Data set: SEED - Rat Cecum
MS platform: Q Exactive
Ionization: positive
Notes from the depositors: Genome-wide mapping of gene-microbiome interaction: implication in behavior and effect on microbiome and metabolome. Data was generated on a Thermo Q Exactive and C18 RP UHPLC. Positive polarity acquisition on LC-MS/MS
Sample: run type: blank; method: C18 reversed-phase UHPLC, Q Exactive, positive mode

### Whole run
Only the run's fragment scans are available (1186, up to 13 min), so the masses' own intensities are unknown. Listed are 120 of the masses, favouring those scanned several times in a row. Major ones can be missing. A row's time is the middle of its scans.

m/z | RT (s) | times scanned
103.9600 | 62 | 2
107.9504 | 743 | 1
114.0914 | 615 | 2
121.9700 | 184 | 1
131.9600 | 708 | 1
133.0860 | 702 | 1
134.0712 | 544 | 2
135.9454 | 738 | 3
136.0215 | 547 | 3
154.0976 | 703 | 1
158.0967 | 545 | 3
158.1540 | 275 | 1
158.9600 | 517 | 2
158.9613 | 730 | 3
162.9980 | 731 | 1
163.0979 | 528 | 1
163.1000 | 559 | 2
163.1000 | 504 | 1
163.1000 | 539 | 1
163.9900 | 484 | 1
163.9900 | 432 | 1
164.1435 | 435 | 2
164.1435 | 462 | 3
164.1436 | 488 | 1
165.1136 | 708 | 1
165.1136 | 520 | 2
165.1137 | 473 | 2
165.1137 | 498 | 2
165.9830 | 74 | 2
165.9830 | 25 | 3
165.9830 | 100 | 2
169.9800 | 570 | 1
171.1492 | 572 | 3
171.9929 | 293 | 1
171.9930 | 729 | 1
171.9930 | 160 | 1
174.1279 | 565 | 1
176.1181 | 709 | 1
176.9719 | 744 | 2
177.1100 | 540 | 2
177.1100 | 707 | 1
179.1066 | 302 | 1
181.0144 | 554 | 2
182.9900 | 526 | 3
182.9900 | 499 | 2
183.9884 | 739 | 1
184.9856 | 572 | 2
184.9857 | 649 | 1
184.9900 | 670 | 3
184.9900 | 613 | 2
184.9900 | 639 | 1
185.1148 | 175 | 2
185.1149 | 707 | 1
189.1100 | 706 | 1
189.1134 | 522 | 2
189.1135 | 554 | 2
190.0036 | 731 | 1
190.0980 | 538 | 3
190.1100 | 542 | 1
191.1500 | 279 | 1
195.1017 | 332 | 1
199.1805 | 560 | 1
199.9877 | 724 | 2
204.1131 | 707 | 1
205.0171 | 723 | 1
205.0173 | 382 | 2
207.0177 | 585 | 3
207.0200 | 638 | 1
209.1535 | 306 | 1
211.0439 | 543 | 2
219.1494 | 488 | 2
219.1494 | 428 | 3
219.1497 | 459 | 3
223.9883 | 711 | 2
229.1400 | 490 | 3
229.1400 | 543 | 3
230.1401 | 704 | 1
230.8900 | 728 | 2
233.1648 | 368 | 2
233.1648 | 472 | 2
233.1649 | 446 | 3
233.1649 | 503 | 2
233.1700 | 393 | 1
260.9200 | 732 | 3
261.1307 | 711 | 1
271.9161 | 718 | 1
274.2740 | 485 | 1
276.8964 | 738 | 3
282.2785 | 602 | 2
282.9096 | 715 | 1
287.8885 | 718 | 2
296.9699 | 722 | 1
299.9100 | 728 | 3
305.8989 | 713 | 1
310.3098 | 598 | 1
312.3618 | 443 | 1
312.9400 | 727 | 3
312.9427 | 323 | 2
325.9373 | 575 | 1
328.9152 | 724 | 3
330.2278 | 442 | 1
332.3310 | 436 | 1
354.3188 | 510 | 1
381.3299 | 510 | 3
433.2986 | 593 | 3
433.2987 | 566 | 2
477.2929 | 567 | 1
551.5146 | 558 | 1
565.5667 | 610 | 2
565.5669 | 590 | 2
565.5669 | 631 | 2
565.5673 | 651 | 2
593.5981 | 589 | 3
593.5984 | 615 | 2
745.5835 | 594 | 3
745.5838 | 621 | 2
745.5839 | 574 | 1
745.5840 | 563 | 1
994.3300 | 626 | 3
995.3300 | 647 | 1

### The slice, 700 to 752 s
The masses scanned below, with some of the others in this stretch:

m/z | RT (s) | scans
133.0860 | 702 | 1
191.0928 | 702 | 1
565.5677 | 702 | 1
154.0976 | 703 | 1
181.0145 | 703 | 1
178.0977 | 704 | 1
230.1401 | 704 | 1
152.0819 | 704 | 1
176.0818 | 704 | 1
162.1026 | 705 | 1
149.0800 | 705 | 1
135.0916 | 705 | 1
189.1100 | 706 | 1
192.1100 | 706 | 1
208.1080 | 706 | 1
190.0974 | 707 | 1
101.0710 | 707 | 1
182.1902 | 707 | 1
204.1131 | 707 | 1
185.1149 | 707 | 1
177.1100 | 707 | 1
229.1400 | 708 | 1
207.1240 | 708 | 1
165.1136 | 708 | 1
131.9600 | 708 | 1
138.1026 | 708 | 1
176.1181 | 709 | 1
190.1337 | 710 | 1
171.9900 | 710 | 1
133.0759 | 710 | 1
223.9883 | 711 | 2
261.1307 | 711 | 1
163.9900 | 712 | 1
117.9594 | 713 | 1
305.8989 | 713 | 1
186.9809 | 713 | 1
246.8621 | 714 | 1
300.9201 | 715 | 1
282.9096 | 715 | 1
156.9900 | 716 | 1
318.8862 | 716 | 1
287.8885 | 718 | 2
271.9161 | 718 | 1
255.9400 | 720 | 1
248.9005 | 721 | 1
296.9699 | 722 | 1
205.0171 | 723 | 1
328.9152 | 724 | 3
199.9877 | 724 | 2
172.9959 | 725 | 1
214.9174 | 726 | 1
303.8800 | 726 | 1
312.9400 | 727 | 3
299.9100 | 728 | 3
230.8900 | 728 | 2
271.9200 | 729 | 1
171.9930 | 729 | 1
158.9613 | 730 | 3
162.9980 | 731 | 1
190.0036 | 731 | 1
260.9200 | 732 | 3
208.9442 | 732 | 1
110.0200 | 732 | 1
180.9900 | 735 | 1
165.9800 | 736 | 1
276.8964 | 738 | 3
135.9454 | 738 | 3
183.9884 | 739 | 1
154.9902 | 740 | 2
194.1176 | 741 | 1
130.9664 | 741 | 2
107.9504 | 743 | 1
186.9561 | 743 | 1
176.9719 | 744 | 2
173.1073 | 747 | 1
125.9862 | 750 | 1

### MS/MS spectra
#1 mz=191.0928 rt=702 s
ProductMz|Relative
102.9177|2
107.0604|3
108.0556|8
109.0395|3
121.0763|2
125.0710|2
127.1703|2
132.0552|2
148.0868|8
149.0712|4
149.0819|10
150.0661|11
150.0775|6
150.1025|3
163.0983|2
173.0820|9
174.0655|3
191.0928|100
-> Ion formula C9H11N4O+; adduct and structure open.
Assigned peaks: 191.0928 precursor | 174.0655 C9H8N3O+ loss of NH3 | 173.0820 C9H9N4+ loss of H2O | 163.0983 C8H11N4+ loss of CO | 150.0661 C7H8N3O+ loss of C2H3N | 149.0819 C7H9N4+ loss of C2H2O | 149.0712 C8H9N2O+ loss of CH2N2 | 148.0868 C8H10N3+ loss of HNCO | 132.0552 C7H6N3+ loss of C2H5NO | 125.0710 C6H9N2O+ loss of C3H2N2 | 121.0763 C7H9N2+ loss of C2H2N2O | 109.0395 C5H5N2O+ loss of C4H6N2 | 108.0556 C5H6N3+ loss of C4H5NO | 107.0604 C6H7N2+ loss of C3H4N2O

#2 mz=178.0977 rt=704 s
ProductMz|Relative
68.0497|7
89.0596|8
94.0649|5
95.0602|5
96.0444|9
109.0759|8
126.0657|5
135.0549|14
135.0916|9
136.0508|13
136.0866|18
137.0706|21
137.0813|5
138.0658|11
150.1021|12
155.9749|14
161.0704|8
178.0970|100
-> Ion formula C9H12N3O+; adduct and structure open.
Assigned peaks: 178.0970 precursor | 161.0704 C9H9N2O+ loss of NH3 | 150.1021 C8H12N3+ loss of CO | 138.0658 C6H8N3O+ loss of C3H4 | 137.0706 C7H9N2O+ loss of C2H3N | 136.0866 C7H10N3+ loss of C2H2O | 136.0508 C6H6N3O+ loss of C3H6 | 135.0916 C8H11N2+ loss of HNCO | 135.0549 C7H7N2O+ loss of C2H5N | 126.0657 C5H8N3O+ loss of C4H4 | 109.0759 C6H9N2+ loss of C3H3NO | 96.0444 C5H6NO+ loss of C4H6N2 | 95.0602 C5H7N2+ loss of C4H5NO | 94.0649 C6H8N+ loss of C3H4N2O | 68.0497 C4H6N+

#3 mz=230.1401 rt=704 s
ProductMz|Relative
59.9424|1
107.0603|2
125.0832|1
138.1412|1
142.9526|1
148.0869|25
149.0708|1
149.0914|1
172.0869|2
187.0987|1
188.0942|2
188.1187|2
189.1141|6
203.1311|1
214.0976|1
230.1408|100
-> C12H16N5+; most likely C12H15N5 as [M+H]+. No structure assigned.
Ranked candidates for C12H15N5 [M+H]+: Cc1cc(Nc2cc(C)nc(C)n2)nc(C)n1: 0.32 | not listed: 0.68
Assigned peaks: 230.1408 precursor | 189.1141 C10H13N4+ loss of C2H3N | 188.1187 C11H14N3+ loss of CH2N2 | 187.0987 C10H11N4+ loss of C2H5N | 172.0869 C10H10N3+ loss of C2H6N2 | 148.0869 C8H10N3+ loss of C4H6N2 | 107.0603 C6H7N2+

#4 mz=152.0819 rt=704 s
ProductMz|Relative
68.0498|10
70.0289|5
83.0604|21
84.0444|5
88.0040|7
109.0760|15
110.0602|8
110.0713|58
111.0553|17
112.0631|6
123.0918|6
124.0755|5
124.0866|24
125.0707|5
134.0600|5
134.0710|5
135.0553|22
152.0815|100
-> Ion formula C7H10N3O+; adduct and structure open.
Assigned peaks: 152.0815 precursor | 135.0553 C7H7N2O+ loss of NH3 | 134.0710 C7H8N3+ loss of H2O | 125.0707 C6H9N2O+ loss of HCN | 124.0866 C6H10N3+ loss of CO | 111.0553 C5H7N2O+ loss of C2H3N | 110.0713 C5H8N3+ loss of C2H2O | 110.0602 C6H8NO+ loss of CH2N2 | 109.0760 C6H9N2+ loss of HNCO | 84.0444 C4H6NO+ loss of C3H4N2 | 83.0604 C4H7N2+ loss of C3H3NO | 70.0289 C3H4NO+ loss of C4H6N2 | 68.0498 C4H6N+ loss of C3H4N2O

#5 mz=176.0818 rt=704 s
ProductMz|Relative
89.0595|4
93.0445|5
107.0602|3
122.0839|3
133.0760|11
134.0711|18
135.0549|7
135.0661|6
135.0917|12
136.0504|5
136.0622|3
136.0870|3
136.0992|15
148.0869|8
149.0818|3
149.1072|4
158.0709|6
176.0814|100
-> Ion formula C9H10N3O+; adduct and structure open.
Assigned peaks: 176.0814 precursor | 158.0709 C9H8N3+ loss of H2O | 148.0869 C8H10N3+ loss of CO | 136.0622 C7H8N2O+• | 136.0504 C6H6N3O+ loss of C3H4 | 135.0549 C7H7N2O+ loss of C2H3N | 134.0711 C7H8N3+ loss of C2H2O | 133.0760 C8H9N2+ loss of HNCO | 122.0839 C7H10N2+• | 107.0602 C6H7N2+ loss of C3H3NO | 93.0445 C5H5N2+ loss of C4H5NO

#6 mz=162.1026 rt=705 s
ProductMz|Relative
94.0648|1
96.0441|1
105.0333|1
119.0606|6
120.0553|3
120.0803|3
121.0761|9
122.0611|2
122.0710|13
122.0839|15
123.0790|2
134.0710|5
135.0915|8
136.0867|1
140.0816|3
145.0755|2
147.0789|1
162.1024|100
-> Ion formula C9H12N3+; adduct and structure open.
Assigned peaks: 162.1024 precursor | 145.0755 C9H9N2+ loss of NH3 | 136.0867 C7H10N3+ loss of C2H2 | 135.0915 C8H11N2+ loss of HCN | 134.0710 C7H8N3+ loss of C2H4 | 123.0790 C6H9N3+• | 122.0839 C7H10N2+• | 122.0710 C6H8N3+ loss of C3H4 | 121.0761 C7H9N2+ loss of C2H3N | 120.0803 C8H10N+ loss of CH2N2 | 120.0553 C6H6N3+ loss of C3H6 | 119.0606 C7H7N2+ loss of C2H5N | 94.0648 C6H8N+ loss of C3H4N2

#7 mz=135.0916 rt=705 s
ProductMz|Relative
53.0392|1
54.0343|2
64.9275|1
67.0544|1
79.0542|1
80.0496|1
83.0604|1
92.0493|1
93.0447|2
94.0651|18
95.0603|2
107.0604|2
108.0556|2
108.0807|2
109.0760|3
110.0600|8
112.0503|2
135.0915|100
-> Ion formula C8H11N2+; adduct and structure open.
Assigned peaks: 135.0915 precursor | 109.0760 C6H9N2+ loss of C2H2 | 108.0807 C7H10N+ loss of HCN | 107.0604 C6H7N2+ loss of C2H4 | 95.0603 C5H7N2+ loss of C3H4 | 94.0651 C6H8N+ loss of C2H3N | 93.0447 C5H5N2+ loss of C3H6 | 92.0493 C6H6N+ loss of C2H5N | 83.0604 C4H7N2+ loss of C4H4 | 80.0496 C5H6N+ loss of C3H5N | 79.0542 C6H7+ loss of C2H4N2 | 67.0544 C5H7+ loss of C3H4N2 | 54.0343 C3H4N+ loss of C5H7N | 53.0392 C4H5+ loss of C4H6N2

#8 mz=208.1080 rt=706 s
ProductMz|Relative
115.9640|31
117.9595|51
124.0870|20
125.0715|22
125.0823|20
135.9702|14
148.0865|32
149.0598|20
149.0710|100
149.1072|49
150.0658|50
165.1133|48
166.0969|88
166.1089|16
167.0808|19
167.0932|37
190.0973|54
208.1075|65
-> Ion formula probably C10H14N3O2+.
Ranked candidates for C10H13N3O2 [M+H]+: N-(3-acetamido-5-aminophenyl)acetamide, CC(=O)Nc1cc(N)cc(NC(C)=O)c1: 0.10 | N-(3-acetamido-4-aminophenyl)acetamide, CC(=O)Nc1ccc(N)c(NC(C)=O)c1: 0.05 | N-(4-acetamido-3-aminophenyl)acetamide, CC(=O)Nc1ccc(NC(C)=O)c(N)c1: 0.03 | not listed: 0.82
Assigned peaks: 208.1075 precursor | 190.0973 C10H12N3O+ loss of H2O | 167.0932 C9H13NO2+• | 167.0808 C8H11N2O2+ loss of C2H3N | 166.0969 C8H12N3O+ loss of C2H2O | 150.0658 C7H8N3O+ loss of C3H6O | 149.1072 C9H13N2+ loss of CHNO2 | 149.0710 C8H9N2O+ loss of C2H5NO | 149.0598 C9H9O2+ loss of CH5N3 | 148.0865 C8H10N3+ loss of C2H4O2 | 125.0715 C6H9N2O+ loss of C4H5NO | 124.0870 C6H10N3+ loss of C4H4O2

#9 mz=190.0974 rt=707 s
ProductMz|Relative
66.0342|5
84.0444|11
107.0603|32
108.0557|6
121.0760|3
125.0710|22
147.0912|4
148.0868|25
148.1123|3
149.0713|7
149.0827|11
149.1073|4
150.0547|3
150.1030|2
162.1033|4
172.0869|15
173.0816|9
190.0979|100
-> Ion formula C10H12N3O+; adduct and structure open.
Assigned peaks: 190.0979 precursor | 172.0869 C10H10N3+ loss of H2O | 162.1033 C9H12N3+ loss of CO | 149.0827 C9H11NO+• | 149.0713 C8H9N2O+ loss of C2H3N | 148.0868 C8H10N3+ loss of C2H2O | 147.0912 C9H11N2+ loss of HNCO | 125.0710 C6H9N2O+ loss of C4H3N | 121.0760 C7H9N2+ loss of C3H3NO | 108.0557 C5H6N3+ loss of C5H6O | 107.0603 C6H7N2+ loss of C4H5NO | 84.0444 C4H6NO+ | 66.0342 C4H4N+

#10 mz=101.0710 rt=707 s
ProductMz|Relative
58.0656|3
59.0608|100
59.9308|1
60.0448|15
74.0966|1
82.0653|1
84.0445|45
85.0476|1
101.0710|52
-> C4H9N2O+; most likely C4H8N2O as [M+H]+. No structure assigned. Likely class: Carboxylic acids and derivatives.
Assigned peaks: 101.0710 precursor | 84.0445 C4H6NO+ loss of NH3 | 60.0448 C2H6NO+ loss of C2H3N | 59.0608 C2H7N2+ loss of C2H2O

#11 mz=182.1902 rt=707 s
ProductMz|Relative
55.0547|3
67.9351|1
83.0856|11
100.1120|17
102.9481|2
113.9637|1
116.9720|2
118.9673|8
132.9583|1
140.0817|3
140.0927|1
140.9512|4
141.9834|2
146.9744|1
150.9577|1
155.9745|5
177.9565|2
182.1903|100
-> Ion formula C12H24N+; adduct and structure open. Likely class: Organonitrogen compounds.
Assigned peaks: 182.1903 precursor | 100.1120 C6H14N+ loss of C6H10 | 83.0856 C6H11+ loss of C6H13N | 55.0547 C4H7+

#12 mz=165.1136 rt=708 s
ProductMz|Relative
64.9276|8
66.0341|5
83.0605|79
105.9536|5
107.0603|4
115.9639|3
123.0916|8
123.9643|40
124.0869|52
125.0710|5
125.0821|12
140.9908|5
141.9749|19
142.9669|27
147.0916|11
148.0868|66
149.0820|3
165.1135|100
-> Ion formula C8H13N4+; adduct and structure open.
Assigned peaks: 165.1135 precursor | 149.0820 C7H9N4+ loss of CH4 | 148.0868 C8H10N3+ loss of NH3 | 125.0821 C5H9N4+ loss of C3H4 | 124.0869 C6H10N3+ loss of C2H3N | 123.0916 C7H11N2+ loss of CH2N2 | 107.0603 C6H7N2+ loss of C2H6N2 | 83.0605 C4H7N2+ loss of C4H6N2 | 66.0341 C4H4N+ loss of C4H9N3

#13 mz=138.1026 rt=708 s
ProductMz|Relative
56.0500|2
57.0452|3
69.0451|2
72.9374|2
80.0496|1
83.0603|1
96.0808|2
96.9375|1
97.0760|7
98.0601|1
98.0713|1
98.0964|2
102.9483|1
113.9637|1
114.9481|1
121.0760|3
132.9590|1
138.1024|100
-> Ion formula C7H12N3+; adduct and structure open.
Assigned peaks: 138.1024 precursor | 121.0760 C7H9N2+ loss of NH3 | 98.0964 C6H12N+ loss of CN2 | 98.0713 C4H8N3+ loss of C3H4 | 97.0760 C5H9N2+ loss of C2H3N | 96.0808 C6H10N+ loss of CH2N2 | 83.0603 C4H7N2+ loss of C3H5N | 80.0496 C5H6N+ loss of C2H6N2 | 69.0451 C3H5N2+ loss of C4H7N | 57.0452 C2H5N2+ loss of C5H7N | 56.0500 C3H6N+ loss of C4H6N2

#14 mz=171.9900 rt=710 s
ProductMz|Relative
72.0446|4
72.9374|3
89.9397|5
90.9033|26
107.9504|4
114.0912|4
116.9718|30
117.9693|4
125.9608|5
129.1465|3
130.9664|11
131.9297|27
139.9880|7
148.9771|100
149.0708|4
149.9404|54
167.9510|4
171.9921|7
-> Likely inorganic or metal-containing ion.

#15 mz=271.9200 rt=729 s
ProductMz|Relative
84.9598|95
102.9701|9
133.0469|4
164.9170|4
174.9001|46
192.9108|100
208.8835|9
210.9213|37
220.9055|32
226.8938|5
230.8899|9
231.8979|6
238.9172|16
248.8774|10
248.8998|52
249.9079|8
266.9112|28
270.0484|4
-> Likely inorganic or metal-containing ion.

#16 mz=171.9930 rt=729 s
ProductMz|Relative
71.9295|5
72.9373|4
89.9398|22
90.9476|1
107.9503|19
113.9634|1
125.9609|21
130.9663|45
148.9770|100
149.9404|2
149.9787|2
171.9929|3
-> Likely inorganic or metal-containing ion.

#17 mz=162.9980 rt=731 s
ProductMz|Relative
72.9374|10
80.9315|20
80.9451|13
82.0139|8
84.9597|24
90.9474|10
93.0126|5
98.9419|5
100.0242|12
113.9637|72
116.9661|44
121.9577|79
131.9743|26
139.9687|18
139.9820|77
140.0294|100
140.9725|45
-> Likely inorganic or metal-containing ion.

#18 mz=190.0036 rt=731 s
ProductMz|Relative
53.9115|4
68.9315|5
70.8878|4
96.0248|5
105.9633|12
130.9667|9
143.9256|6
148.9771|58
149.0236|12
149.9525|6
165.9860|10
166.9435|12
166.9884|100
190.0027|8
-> Likely inorganic or metal-containing ion.

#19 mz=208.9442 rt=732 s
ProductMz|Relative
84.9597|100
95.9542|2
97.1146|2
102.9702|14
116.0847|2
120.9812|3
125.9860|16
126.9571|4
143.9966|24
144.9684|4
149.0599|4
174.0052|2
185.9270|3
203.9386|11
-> Likely inorganic or metal-containing ion.

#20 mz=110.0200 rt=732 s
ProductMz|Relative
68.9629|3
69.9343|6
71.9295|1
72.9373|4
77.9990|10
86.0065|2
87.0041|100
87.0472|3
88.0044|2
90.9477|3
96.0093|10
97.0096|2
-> Likely inorganic or metal-containing ion. This scan alone may not settle the call.

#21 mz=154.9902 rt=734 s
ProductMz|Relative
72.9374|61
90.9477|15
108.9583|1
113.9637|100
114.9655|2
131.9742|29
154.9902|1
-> Likely inorganic or metal-containing ion.

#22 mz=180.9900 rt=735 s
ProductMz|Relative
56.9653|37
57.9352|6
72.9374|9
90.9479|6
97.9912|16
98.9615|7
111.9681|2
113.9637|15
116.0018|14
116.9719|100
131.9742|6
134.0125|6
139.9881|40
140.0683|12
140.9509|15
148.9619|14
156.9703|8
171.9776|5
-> Likely inorganic or metal-containing ion.

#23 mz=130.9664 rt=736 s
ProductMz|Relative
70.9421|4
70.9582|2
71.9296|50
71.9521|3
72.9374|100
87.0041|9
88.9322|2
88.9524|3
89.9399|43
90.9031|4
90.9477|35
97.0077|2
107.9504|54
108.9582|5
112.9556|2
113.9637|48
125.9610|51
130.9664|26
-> Likely inorganic or metal-containing ion.

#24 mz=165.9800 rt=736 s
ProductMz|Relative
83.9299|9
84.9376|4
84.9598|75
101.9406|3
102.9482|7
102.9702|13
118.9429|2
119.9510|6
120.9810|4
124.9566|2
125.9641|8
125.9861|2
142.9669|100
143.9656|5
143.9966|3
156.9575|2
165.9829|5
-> Likely inorganic or metal-containing ion.

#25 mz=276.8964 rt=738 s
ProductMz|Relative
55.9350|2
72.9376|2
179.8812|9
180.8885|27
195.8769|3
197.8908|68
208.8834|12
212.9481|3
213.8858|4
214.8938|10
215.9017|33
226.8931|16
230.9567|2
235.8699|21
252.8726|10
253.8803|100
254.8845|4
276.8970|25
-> Likely inorganic or metal-containing ion.

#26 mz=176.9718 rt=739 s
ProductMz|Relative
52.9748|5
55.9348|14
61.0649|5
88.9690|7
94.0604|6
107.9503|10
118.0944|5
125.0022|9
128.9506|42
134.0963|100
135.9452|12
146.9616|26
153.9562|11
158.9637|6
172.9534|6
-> Likely inorganic or metal-containing ion.

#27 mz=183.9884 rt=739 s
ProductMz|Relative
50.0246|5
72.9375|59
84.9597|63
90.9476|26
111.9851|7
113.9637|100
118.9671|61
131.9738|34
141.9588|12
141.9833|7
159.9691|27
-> Likely inorganic or metal-containing ion.

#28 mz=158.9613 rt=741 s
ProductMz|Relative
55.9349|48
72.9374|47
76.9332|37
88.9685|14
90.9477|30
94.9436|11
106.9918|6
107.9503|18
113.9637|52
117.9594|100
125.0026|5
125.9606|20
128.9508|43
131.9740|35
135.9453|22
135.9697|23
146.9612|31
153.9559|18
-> Likely salt cluster ion.

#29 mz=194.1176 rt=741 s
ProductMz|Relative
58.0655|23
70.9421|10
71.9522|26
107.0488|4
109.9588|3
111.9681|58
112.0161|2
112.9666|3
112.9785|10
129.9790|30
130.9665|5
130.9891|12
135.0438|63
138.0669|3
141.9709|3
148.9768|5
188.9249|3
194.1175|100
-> C11H16NO2+; most likely C11H16NO2 as [M]+. No structure assigned.

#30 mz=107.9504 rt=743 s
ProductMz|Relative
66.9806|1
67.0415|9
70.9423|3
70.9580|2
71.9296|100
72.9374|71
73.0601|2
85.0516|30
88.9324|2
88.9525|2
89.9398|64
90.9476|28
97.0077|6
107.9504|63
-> Likely inorganic or metal-containing ion.

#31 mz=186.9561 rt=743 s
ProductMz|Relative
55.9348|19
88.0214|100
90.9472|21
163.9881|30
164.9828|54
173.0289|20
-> Likely inorganic or metal-containing ion. This scan alone may not settle the call.

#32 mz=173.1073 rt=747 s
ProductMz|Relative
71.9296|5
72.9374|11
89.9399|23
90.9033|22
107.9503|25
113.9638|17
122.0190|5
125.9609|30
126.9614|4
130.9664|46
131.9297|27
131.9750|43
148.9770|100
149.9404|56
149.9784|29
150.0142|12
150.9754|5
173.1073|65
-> Likely inorganic or metal-containing ion.

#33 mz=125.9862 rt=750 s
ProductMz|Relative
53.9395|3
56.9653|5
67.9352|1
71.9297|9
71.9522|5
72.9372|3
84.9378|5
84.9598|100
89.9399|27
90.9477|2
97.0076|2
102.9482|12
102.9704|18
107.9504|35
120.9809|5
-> Likely inorganic or metal-containing ion.

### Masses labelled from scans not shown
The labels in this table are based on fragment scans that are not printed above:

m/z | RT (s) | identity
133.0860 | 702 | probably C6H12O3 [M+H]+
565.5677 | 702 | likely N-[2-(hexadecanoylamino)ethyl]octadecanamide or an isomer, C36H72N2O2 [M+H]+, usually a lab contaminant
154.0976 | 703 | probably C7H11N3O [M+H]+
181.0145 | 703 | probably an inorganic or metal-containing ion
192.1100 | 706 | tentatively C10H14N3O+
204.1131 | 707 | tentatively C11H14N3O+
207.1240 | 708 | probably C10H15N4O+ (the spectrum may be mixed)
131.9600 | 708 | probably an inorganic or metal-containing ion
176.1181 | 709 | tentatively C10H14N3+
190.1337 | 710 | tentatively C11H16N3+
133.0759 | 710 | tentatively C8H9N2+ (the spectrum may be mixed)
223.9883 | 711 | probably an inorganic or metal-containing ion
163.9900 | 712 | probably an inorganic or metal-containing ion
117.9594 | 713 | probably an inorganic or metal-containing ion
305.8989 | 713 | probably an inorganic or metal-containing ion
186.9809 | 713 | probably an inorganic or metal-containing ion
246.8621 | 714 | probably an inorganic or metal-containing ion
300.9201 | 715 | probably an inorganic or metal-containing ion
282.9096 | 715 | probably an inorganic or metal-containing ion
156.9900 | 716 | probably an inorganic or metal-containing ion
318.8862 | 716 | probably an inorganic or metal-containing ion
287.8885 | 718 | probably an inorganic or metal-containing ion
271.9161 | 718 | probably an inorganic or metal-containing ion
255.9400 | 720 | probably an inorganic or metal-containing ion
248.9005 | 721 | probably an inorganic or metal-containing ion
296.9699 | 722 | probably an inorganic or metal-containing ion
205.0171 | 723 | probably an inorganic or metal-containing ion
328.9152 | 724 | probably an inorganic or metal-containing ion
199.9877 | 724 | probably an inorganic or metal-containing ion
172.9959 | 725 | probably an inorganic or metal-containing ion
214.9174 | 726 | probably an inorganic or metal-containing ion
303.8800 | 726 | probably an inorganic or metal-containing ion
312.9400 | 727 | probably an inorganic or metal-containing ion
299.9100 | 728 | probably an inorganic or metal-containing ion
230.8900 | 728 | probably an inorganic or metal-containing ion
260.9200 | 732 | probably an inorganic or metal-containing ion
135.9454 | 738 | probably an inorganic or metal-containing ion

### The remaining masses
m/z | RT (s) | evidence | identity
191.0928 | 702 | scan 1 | C9H11N4O+
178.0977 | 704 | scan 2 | C9H12N3O+
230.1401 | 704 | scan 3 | probably C12H15N5 [M+H]+
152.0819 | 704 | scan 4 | C7H10N3O+
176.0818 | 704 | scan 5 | C9H10N3O+
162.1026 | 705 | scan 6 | C9H12N3+
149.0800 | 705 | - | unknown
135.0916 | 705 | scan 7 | C8H11N2+
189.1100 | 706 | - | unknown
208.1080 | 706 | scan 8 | tentatively C10H14N3O2+
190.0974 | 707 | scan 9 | C10H12N3O+
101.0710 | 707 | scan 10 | probably C4H8N2O [M+H]+
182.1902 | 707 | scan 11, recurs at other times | C12H24N+ (perhaps background, or a peak's tail)
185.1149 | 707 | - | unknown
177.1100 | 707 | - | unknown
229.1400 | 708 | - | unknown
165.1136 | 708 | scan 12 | C8H13N4+
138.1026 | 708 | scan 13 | C7H12N3+
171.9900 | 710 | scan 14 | probably an inorganic or metal-containing ion
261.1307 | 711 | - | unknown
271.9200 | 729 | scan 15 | probably an inorganic or metal-containing ion
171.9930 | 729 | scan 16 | probably an inorganic or metal-containing ion
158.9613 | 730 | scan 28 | probably a salt cluster ion
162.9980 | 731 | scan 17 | probably an inorganic or metal-containing ion
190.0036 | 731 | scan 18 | probably an inorganic or metal-containing ion
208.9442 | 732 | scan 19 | probably an inorganic or metal-containing ion
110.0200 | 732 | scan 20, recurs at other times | probably an inorganic or metal-containing ion (perhaps background, or a peak's tail)
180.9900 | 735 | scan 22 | probably an inorganic or metal-containing ion
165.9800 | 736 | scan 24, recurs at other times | probably an inorganic or metal-containing ion (perhaps background, or a peak's tail)
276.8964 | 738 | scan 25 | probably an inorganic or metal-containing ion
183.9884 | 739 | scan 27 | probably an inorganic or metal-containing ion
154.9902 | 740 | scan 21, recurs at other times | probably an inorganic or metal-containing ion (perhaps background, or a peak's tail)
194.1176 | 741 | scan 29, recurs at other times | probably C11H16NO2 [M]+ (perhaps background, or a peak's tail)
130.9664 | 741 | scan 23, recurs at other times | probably an inorganic or metal-containing ion (perhaps background, or a peak's tail)
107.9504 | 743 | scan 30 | probably an inorganic or metal-containing ion
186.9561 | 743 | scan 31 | probably an inorganic or metal-containing ion
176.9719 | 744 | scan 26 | probably an inorganic or metal-containing ion
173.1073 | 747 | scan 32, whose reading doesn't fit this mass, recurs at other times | unknown (perhaps background, or a peak's tail)
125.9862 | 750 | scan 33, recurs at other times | probably an inorganic or metal-containing ion (perhaps background, or a peak's tail)